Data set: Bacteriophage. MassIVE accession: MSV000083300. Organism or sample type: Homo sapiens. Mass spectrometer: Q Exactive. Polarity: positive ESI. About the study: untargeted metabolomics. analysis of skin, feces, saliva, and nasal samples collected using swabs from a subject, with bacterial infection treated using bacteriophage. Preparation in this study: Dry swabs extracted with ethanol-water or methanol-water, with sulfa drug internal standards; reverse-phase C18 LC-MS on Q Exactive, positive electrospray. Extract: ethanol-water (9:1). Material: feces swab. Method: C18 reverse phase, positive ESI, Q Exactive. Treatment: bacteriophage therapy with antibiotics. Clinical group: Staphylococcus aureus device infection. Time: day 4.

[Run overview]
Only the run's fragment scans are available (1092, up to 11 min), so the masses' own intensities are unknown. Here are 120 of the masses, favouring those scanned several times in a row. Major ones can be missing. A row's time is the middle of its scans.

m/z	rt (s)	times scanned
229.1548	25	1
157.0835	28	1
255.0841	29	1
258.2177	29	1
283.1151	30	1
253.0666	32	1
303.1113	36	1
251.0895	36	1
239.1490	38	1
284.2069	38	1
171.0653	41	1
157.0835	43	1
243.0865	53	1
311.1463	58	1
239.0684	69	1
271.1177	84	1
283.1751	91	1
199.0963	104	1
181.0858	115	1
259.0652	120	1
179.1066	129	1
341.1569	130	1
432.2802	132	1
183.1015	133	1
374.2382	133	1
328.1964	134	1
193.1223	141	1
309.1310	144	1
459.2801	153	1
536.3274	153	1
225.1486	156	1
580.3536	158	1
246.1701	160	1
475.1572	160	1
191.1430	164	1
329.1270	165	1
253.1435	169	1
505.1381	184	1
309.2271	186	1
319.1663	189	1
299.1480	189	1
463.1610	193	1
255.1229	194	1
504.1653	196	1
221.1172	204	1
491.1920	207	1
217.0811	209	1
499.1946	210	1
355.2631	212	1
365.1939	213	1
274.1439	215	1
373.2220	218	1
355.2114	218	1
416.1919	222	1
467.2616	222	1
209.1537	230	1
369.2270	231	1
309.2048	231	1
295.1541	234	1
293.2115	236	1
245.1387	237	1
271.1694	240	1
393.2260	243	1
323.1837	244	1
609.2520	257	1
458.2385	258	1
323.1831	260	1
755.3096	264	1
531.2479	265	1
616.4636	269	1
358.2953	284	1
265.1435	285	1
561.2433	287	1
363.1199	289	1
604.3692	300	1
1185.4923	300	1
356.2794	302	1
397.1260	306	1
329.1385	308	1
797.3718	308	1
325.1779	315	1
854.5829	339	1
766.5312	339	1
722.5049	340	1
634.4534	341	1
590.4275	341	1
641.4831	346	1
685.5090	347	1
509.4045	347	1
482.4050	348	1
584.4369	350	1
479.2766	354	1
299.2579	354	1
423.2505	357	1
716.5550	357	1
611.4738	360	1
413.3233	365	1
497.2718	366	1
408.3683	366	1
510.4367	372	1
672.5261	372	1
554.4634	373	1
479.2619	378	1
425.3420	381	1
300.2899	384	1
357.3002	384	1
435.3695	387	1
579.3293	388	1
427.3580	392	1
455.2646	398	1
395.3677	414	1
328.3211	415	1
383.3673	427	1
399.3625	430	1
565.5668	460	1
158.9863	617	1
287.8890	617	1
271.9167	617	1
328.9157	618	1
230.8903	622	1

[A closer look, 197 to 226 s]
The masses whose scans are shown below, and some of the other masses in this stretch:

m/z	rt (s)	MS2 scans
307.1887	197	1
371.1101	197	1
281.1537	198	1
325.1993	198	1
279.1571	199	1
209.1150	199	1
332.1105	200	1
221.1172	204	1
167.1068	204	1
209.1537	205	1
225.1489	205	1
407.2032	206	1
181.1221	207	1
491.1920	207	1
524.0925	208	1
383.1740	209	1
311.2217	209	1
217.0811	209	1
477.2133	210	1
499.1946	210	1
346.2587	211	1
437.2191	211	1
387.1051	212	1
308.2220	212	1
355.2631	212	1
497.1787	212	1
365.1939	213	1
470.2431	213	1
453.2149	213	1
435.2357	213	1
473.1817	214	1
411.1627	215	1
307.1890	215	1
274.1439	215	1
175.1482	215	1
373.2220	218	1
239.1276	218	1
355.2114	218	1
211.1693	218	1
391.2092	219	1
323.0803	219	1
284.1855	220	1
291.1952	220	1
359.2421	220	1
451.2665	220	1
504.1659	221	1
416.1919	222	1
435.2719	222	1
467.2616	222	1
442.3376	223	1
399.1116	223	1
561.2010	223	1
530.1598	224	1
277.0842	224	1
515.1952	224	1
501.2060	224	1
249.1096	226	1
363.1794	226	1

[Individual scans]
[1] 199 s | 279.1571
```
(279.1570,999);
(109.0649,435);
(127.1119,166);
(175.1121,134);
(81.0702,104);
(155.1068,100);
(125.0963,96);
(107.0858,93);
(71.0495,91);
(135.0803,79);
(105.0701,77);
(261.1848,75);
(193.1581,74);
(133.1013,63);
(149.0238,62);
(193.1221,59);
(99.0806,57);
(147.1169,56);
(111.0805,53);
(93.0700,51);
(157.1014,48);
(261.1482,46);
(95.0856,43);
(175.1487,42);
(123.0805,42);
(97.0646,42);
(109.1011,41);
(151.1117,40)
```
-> Composition C14H24NaO4+; not identified further. Another ion of the same compound would help confirm this.
Annotated peaks: 279.1570 C14H24NaO4+ precursor; 193.1581 C13H21O+ (loss of CH3NaO3); 193.1221 C12H17O2+; 175.1487 C13H19+; 175.1121 C12H15O+; 157.1014 C12H13+; 155.1068 C9H15O2+; 151.1117 C10H15O+; 147.1169 C11H15+; 135.0803 C9H11O+; 133.1013 C10H13+; 127.1119 C8H15O+; 125.0963 C8H13O+; 123.0805 C8H11O+; 111.0805 C7H11O+; 109.1011 C8H13+; 109.0649 C7H9O+; 107.0858 C8H11+; 105.0701 C8H9+; 99.0806 C6H11O+; 97.0646 C6H9O+; 95.0856 C7H11+; 93.0700 C7H9+; 81.0702 C6H9+; 71.0495 C4H7O+

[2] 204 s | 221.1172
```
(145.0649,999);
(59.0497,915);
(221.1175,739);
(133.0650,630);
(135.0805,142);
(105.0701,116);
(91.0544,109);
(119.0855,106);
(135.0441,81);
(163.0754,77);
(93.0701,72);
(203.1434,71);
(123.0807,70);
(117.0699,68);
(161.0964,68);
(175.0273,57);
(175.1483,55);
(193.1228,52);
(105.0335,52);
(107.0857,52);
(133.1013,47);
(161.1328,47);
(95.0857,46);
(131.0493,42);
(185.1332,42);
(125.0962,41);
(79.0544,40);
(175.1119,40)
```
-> Composition C13H17O3+; not identified further.
Annotated peaks: 221.1175 C13H17O3+ precursor; 193.1228 C12H17O2+ (loss of CO); 163.0754 C10H11O2+ (loss of C3H6O); 161.0964 C11H13O+ (loss of C2H4O2); 145.0649 C10H9O+ (loss of C3H8O2); 135.0805 C9H11O+ (loss of C4H6O2); 135.0441 C8H7O2+ (loss of C5H10O); 133.1013 C10H13+ (loss of C3H4O3); 133.0650 C9H9O+ (loss of C4H8O2); 131.0493 C9H7O+ (loss of C4H10O2); 125.0962 C8H13O+ (loss of C5H4O2); 123.0807 C8H11O+ (loss of C5H6O2); 119.0855 C9H11+; 117.0699 C9H9+; 107.0857 C8H11+; 105.0701 C8H9+; 105.0335 C7H5O+; 95.0857 C7H11+; 93.0701 C7H9+; 91.0544 C7H7+; 79.0544 C6H7+; 59.0497 C3H7O+

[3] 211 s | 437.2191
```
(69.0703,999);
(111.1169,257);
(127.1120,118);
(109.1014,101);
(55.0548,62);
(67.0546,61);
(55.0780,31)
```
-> Candidate ion formulas, none certain: C24H29N4O4+, score 0.11. By mass alone: 127.1120 C8H15O+, 111.1169 C8H15+, 109.1014 C8H13+, 69.0703 C5H9+, 67.0546 C5H7+, 55.0548 C4H7+.

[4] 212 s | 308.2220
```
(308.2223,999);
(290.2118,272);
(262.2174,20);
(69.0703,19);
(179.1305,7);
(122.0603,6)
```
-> Tentatively O=C(O)CC1(CN2CC3(CCCCC3)CC2=O)CCCCC1 (C18H29NO3, [M+H]+).
Ranked candidates for C18H29NO3 [M+H]+: O=C(O)CC1(CN2CC3(CCCCC3)CC2=O)CCCCC1, p=0.55; not listed, p=0.45
Annotated peaks: 308.2223 C18H30NO3+ precursor; 290.2118 C18H28NO2+ (loss of H2O); 262.2174 C17H28NO+ (loss of CH2O2); 69.0703 C5H9+

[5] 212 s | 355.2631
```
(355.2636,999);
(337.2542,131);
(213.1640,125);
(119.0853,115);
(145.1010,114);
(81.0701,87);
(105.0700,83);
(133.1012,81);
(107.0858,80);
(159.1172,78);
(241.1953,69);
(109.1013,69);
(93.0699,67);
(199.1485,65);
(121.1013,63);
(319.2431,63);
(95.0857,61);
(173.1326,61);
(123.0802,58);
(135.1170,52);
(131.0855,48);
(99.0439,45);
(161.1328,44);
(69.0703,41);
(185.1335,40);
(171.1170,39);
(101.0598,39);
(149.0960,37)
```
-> C24H35O2+; most likely C24H38O4 as [M+H-2H2O]+. No structure assigned.
Ranked candidates: Apocholic acid, CC(CCC(=O)O)C1CCC2=C3CCC4CC(O)CCC4(C)C3CC(O)C21C as [M+H-2H2O]+, p=0.19; 7alpha,12alpha-Dihydroxy-5beta-chol-3-en-24-oic Acid, CC(CCC(=O)O)C1CCC2C3C(O)CC4C=CCCC4(C)C3CC(O)C12C as [M+H-2H2O]+, p=0.08; 3-hydroxy-9,10-seco-5,7,10(19)-cholatrien-24-oic acid, C=C1CCC(O)CC1=CC=C1CCCC2(C)C1CCC2C(C)CCC(=O)O as [M+H-H2O]+, p=0.03; not listed, p=0.70
Annotated peaks: 355.2636 C24H35O2+ precursor; 319.2431 C24H31+ (loss of 2 H2O); 241.1953 C18H25+; 213.1640 C16H21+; 199.1485 C15H19+; 185.1335 C14H17+; 173.1326 C13H17+; 171.1170 C13H15+; 161.1328 C12H17+; 159.1172 C12H15+; 149.0960 C10H13O+; 145.1010 C11H13+; 135.1170 C10H15+; 133.1012 C10H13+; 131.0855 C10H11+; 123.0802 C8H11O+; 121.1013 C9H13+; 119.0853 C9H11+; 109.1013 C8H13+; 107.0858 C8H11+; 105.0700 C8H9+; 101.0598 C5H9O2+; 99.0439 C5H7O2+; 95.0857 C7H11+; 93.0699 C7H9+; 81.0701 C6H9+; 69.0703 C5H9+

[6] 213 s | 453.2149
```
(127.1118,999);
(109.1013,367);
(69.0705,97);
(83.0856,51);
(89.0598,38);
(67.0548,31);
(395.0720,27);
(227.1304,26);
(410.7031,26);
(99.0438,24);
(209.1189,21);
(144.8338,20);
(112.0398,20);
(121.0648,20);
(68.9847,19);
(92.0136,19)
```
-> Best ion formula, uncertain: C20H37O9S+. Another ion of the same compound would help confirm this.
Annotated peaks: 127.1118 C8H15O+; 109.1013 C8H13+; 83.0856 C6H11+; 69.0705 C5H9+

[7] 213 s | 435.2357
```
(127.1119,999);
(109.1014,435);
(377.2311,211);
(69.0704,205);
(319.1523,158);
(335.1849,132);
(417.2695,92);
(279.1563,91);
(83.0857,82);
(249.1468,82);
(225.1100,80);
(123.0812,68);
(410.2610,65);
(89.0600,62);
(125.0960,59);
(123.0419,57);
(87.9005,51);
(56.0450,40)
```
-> Candidate ion formulas, none certain: C22H36NaO7+, score 0.52. If right, neutral C22H36O7, [M+Na]+. If C22H36NaO7+: assigned product ions: 377.2311 C20H34NaO5+, 335.1849 C19H27O5+, 319.1523 C16H24NaO5+, 279.1563 C14H24NaO4+, 249.1468 C13H22NaO3+, 225.1100 C10H18NaO4+, 127.1119 C8H15O+, 125.0960 C8H13O+, 123.0812 C8H11O+, 123.0419 C5H8NaO2+, 109.1014 C8H13+, 89.0600 C4H9O2+, 83.0857 C6H11+, 69.0704 C5H9+.

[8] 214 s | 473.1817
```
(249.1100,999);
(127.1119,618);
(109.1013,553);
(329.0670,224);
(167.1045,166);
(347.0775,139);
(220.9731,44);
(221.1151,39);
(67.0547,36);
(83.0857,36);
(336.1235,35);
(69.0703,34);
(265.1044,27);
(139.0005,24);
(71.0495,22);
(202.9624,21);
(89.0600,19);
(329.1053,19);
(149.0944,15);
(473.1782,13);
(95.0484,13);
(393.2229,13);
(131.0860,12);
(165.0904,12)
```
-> C20H34NaO9S+; most likely C20H34O9S as [M+Na]+. No structure assigned.
Ranked candidates for C20H34O9S [M+Na]+: 1,4-bis(2-acetylhexoxy)-1,4-dioxobutane-2-sulfonic acid, CCCCC(COC(=O)CC(C(=O)OCC(CCCC)C(C)=O)S(=O)(=O)O)C(C)=O, p=0.11; 1,4-bis(2-ethylhexanoyloxy)-1,4-dioxobutane-2-sulfonic acid, CCCCC(CC)C(=O)OC(=O)CC(C(=O)OC(=O)C(CC)CCCC)S(=O)(=O)O, p=0.06; CCCCCCCC(=O)OC(=O)CC(C(=O)OC(=O)CCCCCCC)S(=O)(=O)O (in silico), p=0.03; not listed, p=0.80
Annotated peaks: 473.1782 C20H34NaO9S+ precursor; 347.0775 C12H20NaO8S+; 329.0670 C12H18NaO7S+; 249.1100 C12H18NaO4+; 220.9731 C4H6NaO7S+; 167.1045 C8H16NaO2+; 127.1119 C8H15O+; 109.1013 C8H13+

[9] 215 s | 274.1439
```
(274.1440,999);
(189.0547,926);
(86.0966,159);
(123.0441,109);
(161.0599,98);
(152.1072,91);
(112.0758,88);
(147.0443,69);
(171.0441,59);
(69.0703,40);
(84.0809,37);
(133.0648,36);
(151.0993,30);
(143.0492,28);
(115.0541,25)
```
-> Tentatively O=C(C=CC=Cc1ccc(O)c(O)c1)N1CCCCC1 (C16H19NO3, [M+H]+).
Ranked candidates for C16H19NO3 [M+H]+: O=C(C=CC=Cc1ccc(O)c(O)c1)N1CCCCC1, p=0.66; not listed, p=0.34
Annotated peaks: 274.1440 C16H20NO3+ precursor; 189.0547 C11H9O3+ (loss of C5H11N); 171.0441 C11H7O2+; 161.0599 C10H9O2+; 152.1072 C9H14NO+; 147.0443 C9H7O2+; 123.0441 C7H7O2+; 112.0758 C6H10NO+; 86.0966 C5H12N+; 69.0703 C5H9+

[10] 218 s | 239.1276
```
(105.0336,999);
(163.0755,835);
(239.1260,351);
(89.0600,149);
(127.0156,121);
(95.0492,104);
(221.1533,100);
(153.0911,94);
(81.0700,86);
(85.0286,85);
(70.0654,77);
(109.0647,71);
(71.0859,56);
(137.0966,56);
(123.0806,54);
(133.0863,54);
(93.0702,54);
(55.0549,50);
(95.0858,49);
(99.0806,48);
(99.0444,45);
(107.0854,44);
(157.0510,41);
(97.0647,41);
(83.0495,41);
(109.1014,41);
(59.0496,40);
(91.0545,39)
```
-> C13H19O4+; most likely C13H18O4 as [M+H]+. No structure assigned. Likely class: Benzene and substituted derivatives.
Annotated peaks: 239.1260 C13H19O4+ precursor; 163.0755 C10H11O2+ (loss of C3H8O2); 153.0911 C9H13O2+ (loss of C4H6O2); 137.0966 C9H13O+; 133.0863 C6H13O3+; 123.0806 C8H11O+; 109.1014 C8H13+; 109.0647 C7H9O+; 107.0854 C8H11+; 105.0336 C7H5O+; 99.0806 C6H11O+; 99.0444 C5H7O2+; 97.0647 C6H9O+; 95.0858 C7H11+; 95.0492 C6H7O+; 93.0702 C7H9+; 89.0600 C4H9O2+; 85.0286 C4H5O2+; 83.0495 C5H7O+; 81.0700 C6H9+; 71.0859 C5H11+; 55.0549 C4H7+

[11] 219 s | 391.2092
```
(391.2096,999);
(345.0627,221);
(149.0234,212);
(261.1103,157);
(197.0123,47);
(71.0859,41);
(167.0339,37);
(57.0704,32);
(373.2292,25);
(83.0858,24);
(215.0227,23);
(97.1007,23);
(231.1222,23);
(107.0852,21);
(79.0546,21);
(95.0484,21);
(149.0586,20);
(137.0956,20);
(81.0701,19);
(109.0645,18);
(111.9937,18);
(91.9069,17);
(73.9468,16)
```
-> Best ion formula, uncertain: C20H32NaO6+.
Annotated peaks: 391.2096 C20H32NaO6+ precursor; 261.1103 C13H18NaO4+; 231.1222 C11H19O5+; 167.0339 C8H7O4+; 149.0234 C8H5O3+; 137.0956 C9H13O+; 109.0645 C7H9O+; 107.0852 C8H11+; 97.1007 C7H13+; 95.0484 C6H7O+; 83.0858 C6H11+; 81.0701 C6H9+; 79.0546 C6H7+; 71.0859 C5H11+; 57.0704 C4H9+

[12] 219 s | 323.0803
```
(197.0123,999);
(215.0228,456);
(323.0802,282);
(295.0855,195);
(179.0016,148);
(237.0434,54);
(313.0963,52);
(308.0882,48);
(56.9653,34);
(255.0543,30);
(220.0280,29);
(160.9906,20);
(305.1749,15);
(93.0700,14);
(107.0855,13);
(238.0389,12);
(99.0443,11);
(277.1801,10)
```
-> Reads as metal adduct ion.

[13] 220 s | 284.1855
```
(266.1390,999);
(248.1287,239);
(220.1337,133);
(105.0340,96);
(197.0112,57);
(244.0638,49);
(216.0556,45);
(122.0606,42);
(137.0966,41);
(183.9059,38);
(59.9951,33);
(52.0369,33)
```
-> Best ion formula, uncertain: C15H26NO4+. Another ion of the same compound would help confirm this. Much of the strong signal is not assigned to this ion.

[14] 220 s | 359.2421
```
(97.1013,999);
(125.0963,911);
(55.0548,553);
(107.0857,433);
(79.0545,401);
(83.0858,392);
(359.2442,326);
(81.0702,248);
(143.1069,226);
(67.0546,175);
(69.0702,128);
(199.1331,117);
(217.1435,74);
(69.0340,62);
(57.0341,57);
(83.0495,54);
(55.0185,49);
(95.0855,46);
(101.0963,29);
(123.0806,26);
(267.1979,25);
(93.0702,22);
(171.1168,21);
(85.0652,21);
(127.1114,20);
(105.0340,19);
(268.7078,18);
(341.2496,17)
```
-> Candidate ion formulas, none certain: C19H35O6+, score 0.57. If right, neutral C19H34O6, [M+H]+. If C19H35O6+: fragments: 217.1435 C11H21O4+, 199.1331 C11H19O3+, 143.1069 C8H15O2+, 125.0963 C8H13O+, 107.0857 C8H11+, 97.1013 C7H13+, 95.0855 C7H11+, 83.0858 C6H11+, 83.0495 C5H7O+, 81.0702 C6H9+, 79.0545 C6H7+, 69.0702 C5H9+, 69.0340 C4H5O+, 67.0546 C5H7+, 57.0341 C3H5O+, 55.0548 C4H7+, 55.0185 C3H3O+.

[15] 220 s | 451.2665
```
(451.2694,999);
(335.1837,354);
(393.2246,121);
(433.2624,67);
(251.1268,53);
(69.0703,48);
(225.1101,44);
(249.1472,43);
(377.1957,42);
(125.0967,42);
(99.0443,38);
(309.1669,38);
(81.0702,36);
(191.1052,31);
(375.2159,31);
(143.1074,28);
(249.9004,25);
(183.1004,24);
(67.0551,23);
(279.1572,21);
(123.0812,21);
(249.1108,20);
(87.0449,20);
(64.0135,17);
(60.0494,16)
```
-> Best ion formula, uncertain: C23H40NaO7+.
Annotated peaks: 451.2694 C23H40NaO7+ precursor; 393.2246 C20H34NaO6+ (loss of C3H6O); 335.1837 C17H28NaO5+; 309.1669 C15H26NaO5+; 279.1572 C14H24NaO4+; 249.1472 C13H22NaO3+; 249.1108 C12H18NaO4+; 225.1101 C10H18NaO4+; 191.1052 C10H16NaO2+; 143.1074 C8H15O2+; 125.0967 C8H13O+; 123.0812 C8H11O+; 99.0443 C5H7O2+; 87.0449 C4H7O2+; 81.0702 C6H9+; 69.0703 C5H9+; 67.0551 C5H7+

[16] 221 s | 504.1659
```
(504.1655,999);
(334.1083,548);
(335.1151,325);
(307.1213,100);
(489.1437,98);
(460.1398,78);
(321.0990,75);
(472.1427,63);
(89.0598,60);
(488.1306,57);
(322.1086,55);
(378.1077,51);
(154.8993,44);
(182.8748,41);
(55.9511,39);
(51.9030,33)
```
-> Candidate ion formulas, none certain: C28H26NO8+, score 0.72. If right, neutral C28H25NO8, [M+H]+. If C28H26NO8+: assigned product ions: 460.1398 C26H22NO7+, 334.1083 C20H16NO4+, 322.1086 C19H16NO4+.

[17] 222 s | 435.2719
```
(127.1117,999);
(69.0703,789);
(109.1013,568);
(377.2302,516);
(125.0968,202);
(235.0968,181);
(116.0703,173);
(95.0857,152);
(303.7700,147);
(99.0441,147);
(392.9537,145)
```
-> By mass alone: 127.1117 C8H15O+, 125.0968 C8H13O+, 116.0703 C5H10NO2+, 109.1013 C8H13+, 99.0441 C5H7O2+, 95.0857 C7H11+, 69.0703 C5H9+.

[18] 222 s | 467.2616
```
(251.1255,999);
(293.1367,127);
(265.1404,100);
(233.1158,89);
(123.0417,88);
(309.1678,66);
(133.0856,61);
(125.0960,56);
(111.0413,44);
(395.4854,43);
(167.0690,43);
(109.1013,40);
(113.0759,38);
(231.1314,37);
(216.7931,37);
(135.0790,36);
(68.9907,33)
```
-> Best ion formula, uncertain: C23H40NaO8+.
Annotated peaks: 309.1678 C15H26NaO5+; 293.1367 C14H22NaO5+; 265.1404 C13H22NaO4+; 251.1255 C12H20NaO4+; 233.1158 C12H18NaO3+; 167.0690 C7H12NaO3+; 133.0856 C6H13O3+; 125.0960 C8H13O+; 123.0417 C5H8NaO2+; 111.0413 C4H8NaO2+

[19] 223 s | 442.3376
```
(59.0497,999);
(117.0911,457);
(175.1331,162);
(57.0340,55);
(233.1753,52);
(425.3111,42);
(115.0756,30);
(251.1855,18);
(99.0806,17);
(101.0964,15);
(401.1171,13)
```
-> Likely PPG (7), CC(O)COC(C)COC(C)COC(C)COC(C)COC(C)COC(C)CO (C21H44O8, [M+NH4]+). Likely class: Organooxygen compounds.
Ranked candidates for C21H44O8 [M+NH4]+: PPG (7), CC(O)COC(C)COC(C)COC(C)COC(C)COC(C)COC(C)CO, p=0.86; CC(O)COCC(C)OCC(C)OCC(C)OCC(C)OCC(C)OCC(C)O, p=0.03; not listed, p=0.11
Annotated peaks: 425.3111 C21H45O8+ (loss of NH3); 233.1753 C12H25O4+; 175.1331 C9H19O3+; 117.0911 C6H13O2+; 59.0497 C3H7O+; 57.0340 C3H5O+

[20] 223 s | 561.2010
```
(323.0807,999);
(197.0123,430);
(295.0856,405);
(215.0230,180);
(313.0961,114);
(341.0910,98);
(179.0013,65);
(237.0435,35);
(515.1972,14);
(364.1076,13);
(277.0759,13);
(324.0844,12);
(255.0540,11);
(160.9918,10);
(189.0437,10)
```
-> Candidate ion formulas, none certain: C26H33N4O8S+, score 0.13.

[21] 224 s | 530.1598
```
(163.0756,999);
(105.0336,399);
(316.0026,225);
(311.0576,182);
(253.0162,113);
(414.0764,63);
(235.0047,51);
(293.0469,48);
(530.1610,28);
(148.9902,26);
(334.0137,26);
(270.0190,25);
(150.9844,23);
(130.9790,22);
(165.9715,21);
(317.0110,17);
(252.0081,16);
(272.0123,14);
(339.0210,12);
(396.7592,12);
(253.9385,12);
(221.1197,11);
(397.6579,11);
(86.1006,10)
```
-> Candidate ion formulas, none certain: C25H28N3O8S+, score 0.20.

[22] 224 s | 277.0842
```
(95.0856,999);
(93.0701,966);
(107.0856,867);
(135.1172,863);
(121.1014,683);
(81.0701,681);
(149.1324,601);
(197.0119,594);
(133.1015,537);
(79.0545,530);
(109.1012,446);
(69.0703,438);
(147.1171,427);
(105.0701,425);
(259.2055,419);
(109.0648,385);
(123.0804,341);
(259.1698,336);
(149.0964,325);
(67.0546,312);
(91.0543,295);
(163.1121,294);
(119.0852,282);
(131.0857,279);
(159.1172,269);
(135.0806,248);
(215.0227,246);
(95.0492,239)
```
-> Candidate ion formulas, none certain: C11H18O6P+, score 0.18. By mass alone: 163.1121 C11H15O+, 149.0964 C10H13O+, 135.1172 C10H15+, 135.0806 C9H11O+, 133.1015 C10H13+, 131.0857 C10H11+, 123.0804 C8H11O+, 121.1014 C9H13+, 119.0852 C9H11+, 109.1012 C8H13+, 109.0648 C7H9O+, 107.0856 C8H11+, 105.0701 C8H9+, 95.0856 C7H11+, 95.0492 C6H7O+, 93.0701 C7H9+, 91.0543 C7H7+, 81.0701 C6H9+, 79.0545 C6H7+, 69.0703 C5H9+, 67.0546 C5H7+.

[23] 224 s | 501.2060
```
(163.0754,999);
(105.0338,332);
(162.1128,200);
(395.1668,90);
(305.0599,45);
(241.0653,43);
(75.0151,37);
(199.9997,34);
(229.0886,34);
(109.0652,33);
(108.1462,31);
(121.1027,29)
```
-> Candidate ion formulas, none certain: C26H33N2O6S+, score 0.22. By mass alone: 162.1128 C7H16NO3+.

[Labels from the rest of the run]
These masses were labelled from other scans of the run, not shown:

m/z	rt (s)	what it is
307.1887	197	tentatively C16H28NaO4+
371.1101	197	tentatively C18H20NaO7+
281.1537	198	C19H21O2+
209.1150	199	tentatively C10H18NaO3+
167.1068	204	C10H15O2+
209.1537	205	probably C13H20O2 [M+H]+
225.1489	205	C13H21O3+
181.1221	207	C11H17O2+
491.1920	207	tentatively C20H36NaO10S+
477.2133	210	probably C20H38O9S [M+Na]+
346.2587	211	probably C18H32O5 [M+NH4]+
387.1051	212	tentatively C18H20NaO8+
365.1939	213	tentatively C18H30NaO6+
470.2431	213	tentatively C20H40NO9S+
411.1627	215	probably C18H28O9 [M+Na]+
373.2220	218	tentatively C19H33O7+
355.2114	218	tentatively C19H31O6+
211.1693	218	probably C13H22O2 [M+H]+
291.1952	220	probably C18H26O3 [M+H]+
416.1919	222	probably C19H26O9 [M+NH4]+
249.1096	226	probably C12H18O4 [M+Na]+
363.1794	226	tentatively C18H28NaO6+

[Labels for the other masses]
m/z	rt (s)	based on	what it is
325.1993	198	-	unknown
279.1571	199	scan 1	probably C14H24NaO4+
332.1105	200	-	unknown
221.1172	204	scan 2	C13H17O3+
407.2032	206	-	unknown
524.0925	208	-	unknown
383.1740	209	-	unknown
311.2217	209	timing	probably [M+H-H2O]+ of the molecule that gives 346.2587 (C18H32O5)
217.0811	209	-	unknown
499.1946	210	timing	probably [M+2Na-H]+ of the molecule that gives 477.2133 (C20H38O9S)
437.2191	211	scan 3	unknown
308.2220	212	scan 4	tentatively O=C(O)CC1(CN2CC3(CCCCC3)CC2=O)CCCCC1, C18H29NO3 [M+H]+
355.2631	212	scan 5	probably C24H38O4 [M+H-2H2O]+
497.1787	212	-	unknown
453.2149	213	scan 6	tentatively C20H37O9S+
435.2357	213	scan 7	unknown
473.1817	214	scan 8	probably C20H34O9S [M+Na]+
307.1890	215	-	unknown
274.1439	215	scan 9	tentatively O=C(C=CC=Cc1ccc(O)c(O)c1)N1CCCCC1, C16H19NO3 [M+H]+
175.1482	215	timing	probably [M+H-2H2O]+ of the molecule that gives 211.1693 (C13H22O2)
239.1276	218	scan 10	probably C13H18O4 [M+H]+
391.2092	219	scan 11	tentatively C20H32NaO6+
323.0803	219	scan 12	probably a metal adduct ion
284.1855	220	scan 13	tentatively C15H26NO4+ (the spectrum may be mixed)
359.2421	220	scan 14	unknown
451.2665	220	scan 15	tentatively C23H40NaO7+
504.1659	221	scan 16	unknown
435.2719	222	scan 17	unknown
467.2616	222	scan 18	tentatively C23H40NaO8+
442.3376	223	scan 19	likely PPG (7), C21H44O8 [M+NH4]+, usually a lab contaminant
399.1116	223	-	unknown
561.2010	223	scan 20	unknown
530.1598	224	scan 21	unknown
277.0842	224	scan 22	unknown
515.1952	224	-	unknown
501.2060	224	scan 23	unknown

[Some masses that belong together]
- At 210 s, 2 masses probably come from one molecule, C20H38O9S: 477.2133 [M+Na]+ and 499.1946 [M+2Na-H]+.
- At 211 s, 2 masses probably come from one molecule, C18H32O5: 346.2587 [M+NH4]+ and 311.2217 [M+H-H2O]+.
- At 218 s, 2 masses probably come from one molecule, C13H22O2: 211.1693 [M+H]+ and 175.1482 [M+H-2H2O]+.